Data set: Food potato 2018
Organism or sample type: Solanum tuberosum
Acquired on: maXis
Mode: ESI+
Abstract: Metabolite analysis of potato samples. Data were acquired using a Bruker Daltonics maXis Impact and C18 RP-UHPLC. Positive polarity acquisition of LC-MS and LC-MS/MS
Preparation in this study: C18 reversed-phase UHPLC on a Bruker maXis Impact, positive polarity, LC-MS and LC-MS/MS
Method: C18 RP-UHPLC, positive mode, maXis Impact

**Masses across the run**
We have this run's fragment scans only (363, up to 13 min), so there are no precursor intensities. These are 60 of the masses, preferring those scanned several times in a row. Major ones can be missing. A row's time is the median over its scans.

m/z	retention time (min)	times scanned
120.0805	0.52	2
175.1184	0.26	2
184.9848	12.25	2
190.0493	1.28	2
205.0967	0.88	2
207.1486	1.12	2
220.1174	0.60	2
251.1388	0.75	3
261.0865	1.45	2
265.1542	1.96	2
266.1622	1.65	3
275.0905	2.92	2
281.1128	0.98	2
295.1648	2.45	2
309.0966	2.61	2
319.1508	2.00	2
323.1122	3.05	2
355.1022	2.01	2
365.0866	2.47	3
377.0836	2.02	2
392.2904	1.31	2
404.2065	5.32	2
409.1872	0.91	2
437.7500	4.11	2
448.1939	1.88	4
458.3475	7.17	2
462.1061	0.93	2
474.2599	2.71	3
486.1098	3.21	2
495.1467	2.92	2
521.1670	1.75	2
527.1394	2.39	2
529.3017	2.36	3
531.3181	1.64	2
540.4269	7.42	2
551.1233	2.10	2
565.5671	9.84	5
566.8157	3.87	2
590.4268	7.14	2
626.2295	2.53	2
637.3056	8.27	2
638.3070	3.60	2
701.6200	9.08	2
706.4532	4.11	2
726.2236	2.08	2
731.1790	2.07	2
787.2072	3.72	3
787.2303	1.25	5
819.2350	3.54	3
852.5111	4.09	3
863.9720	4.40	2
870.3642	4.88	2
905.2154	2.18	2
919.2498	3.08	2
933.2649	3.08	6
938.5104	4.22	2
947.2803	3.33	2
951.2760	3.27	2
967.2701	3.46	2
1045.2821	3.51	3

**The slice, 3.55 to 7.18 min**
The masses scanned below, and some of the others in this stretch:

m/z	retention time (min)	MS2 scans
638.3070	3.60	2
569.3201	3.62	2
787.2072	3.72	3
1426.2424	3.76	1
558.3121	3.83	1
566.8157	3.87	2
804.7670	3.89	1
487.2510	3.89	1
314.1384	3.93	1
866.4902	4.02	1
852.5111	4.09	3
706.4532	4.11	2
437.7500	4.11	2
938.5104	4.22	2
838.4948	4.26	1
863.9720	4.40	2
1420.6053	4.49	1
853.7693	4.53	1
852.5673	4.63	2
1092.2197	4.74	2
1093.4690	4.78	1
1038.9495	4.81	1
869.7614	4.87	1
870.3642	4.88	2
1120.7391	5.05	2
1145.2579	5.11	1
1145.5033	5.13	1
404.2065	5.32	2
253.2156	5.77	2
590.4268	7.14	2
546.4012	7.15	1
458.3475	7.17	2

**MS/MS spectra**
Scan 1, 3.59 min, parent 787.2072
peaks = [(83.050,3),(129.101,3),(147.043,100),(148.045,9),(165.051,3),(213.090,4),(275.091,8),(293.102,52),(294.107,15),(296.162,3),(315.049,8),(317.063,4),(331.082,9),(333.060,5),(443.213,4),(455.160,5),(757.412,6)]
C37H39O19+; most likely C37H38O19 as [M+H]+. No structure assigned.
Assigned peaks:
  333.060 = C16H13O8+
  331.082 = C17H15O7+
  317.063 = C16H13O7+
  315.049 = C16H11O7+
  293.102 = C15H17O6+
  275.091 = C15H15O5+
  147.043 = C9H7O2+

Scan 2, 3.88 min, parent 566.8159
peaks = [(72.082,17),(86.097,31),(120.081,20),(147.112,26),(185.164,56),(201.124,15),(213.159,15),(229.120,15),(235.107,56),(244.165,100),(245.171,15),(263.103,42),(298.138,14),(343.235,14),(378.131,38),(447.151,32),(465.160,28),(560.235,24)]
Small ions: 120.081 C8H10N+, 86.097 C5H12N+. Formula: undetermined. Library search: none.

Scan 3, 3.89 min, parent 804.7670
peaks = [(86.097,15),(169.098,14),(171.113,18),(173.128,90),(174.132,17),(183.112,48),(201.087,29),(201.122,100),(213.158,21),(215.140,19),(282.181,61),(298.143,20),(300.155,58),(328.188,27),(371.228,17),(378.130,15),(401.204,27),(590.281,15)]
Small ions: 86.097 C5H12N+. Formula: undetermined. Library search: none.

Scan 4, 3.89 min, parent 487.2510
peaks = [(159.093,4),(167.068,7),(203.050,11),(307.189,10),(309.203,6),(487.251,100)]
Ion formula probably C22H40NaO10+.
Assigned peaks:
  487.251 = C22H40NaO10+ precursor
  309.203 = C16H30NaO4+ loss of C6H10O6
  307.189 = C16H28NaO4+ loss of C6H12O6
  167.068 = C7H12NaO3+

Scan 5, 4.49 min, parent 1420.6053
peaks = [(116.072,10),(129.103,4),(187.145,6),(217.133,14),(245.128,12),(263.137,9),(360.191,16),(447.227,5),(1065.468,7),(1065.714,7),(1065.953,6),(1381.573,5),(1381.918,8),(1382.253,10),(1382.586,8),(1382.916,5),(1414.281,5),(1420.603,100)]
Small ions: 129.103 C6H13N2O+. Formula: undetermined. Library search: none.

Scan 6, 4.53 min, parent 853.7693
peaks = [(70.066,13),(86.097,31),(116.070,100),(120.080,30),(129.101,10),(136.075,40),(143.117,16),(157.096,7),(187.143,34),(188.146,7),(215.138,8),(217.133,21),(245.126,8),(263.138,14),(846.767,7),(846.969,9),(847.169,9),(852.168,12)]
Small ions: 120.080 C8H10N+, 116.070 C5H10NO2+, 86.097 C5H12N+. Formula: undetermined. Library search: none.

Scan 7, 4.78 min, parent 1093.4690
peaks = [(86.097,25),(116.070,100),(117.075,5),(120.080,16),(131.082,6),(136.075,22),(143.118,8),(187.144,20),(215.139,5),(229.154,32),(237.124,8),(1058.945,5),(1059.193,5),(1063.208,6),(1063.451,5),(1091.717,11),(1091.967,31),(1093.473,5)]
Small ions: 143.118 C7H15N2O+, 120.080 C8H10N+, 116.070 C5H10NO2+, 86.097 C5H12N+. Formula: undetermined. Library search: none.

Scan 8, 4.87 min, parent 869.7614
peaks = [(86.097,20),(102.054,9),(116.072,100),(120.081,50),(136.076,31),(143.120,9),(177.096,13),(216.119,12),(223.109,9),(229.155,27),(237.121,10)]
Small ions: 120.081 C8H10N+, 116.072 C5H10NO2+, 102.054 C4H8NO2+, 86.097 C5H12N+. Formula: undetermined. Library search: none.

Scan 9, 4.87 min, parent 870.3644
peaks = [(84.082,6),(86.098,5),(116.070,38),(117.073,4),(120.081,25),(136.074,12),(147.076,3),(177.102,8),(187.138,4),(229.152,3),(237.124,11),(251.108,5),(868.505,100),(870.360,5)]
Small ions: 120.081 C8H10N+, 116.070 C5H10NO2+. Formula: undetermined. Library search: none.

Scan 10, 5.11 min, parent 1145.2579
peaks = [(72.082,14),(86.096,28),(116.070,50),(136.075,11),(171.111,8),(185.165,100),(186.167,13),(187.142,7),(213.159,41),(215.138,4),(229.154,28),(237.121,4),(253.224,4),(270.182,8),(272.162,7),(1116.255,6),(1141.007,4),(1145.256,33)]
Small ions: 116.070 C5H10NO2+, 86.096 C5H12N+. Formula: undetermined. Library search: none.

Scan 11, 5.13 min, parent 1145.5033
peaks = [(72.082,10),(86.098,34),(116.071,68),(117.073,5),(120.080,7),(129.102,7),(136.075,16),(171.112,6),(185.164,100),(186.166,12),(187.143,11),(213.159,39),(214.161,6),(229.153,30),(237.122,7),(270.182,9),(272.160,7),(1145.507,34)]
Small ions: 120.080 C8H10N+, 116.071 C5H10NO2+. Formula: undetermined. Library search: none.

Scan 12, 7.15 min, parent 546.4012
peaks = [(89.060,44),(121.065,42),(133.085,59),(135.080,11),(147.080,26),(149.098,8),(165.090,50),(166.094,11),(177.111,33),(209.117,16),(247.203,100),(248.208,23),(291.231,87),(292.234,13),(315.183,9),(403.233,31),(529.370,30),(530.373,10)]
Composition C29H56NO8+; not identified further.
Assigned peaks:
  529.370 = C29H53O8+ loss of NH3
  403.233 = C20H35O8+ loss of C9H21N
  291.231 = C19H31O2+
  209.117 = C12H17O3+
  165.090 = C10H13O2+
  147.080 = C10H11O+
  135.080 = C9H11O+
  121.065 = C8H9O+

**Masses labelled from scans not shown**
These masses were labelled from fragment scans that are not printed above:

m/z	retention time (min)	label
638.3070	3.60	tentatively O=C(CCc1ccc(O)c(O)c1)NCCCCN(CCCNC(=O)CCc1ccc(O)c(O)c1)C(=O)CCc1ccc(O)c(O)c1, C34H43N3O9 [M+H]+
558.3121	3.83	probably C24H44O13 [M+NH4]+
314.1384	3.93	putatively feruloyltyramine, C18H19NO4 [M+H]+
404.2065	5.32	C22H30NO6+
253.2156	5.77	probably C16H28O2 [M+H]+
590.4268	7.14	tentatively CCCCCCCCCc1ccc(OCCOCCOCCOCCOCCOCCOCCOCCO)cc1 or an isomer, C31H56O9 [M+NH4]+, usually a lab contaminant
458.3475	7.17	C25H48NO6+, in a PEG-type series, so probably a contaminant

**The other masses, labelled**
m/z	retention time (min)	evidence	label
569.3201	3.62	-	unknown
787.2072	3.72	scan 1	probably C37H38O19 [M+H]+
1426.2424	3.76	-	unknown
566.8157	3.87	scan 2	unknown
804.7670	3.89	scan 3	unknown
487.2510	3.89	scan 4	tentatively C22H40NaO10+
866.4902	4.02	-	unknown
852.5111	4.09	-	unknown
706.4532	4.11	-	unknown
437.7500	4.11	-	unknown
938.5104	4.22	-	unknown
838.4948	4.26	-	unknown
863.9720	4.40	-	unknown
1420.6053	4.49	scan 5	unknown
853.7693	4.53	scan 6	unknown
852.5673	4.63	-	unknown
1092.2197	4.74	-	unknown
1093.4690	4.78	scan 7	unknown
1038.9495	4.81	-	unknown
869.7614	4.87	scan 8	unknown
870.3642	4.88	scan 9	unknown
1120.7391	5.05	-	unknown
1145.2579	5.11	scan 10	unknown
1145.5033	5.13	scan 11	unknown
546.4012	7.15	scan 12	C29H56NO8+, in a PEG-type series, so probably a contaminant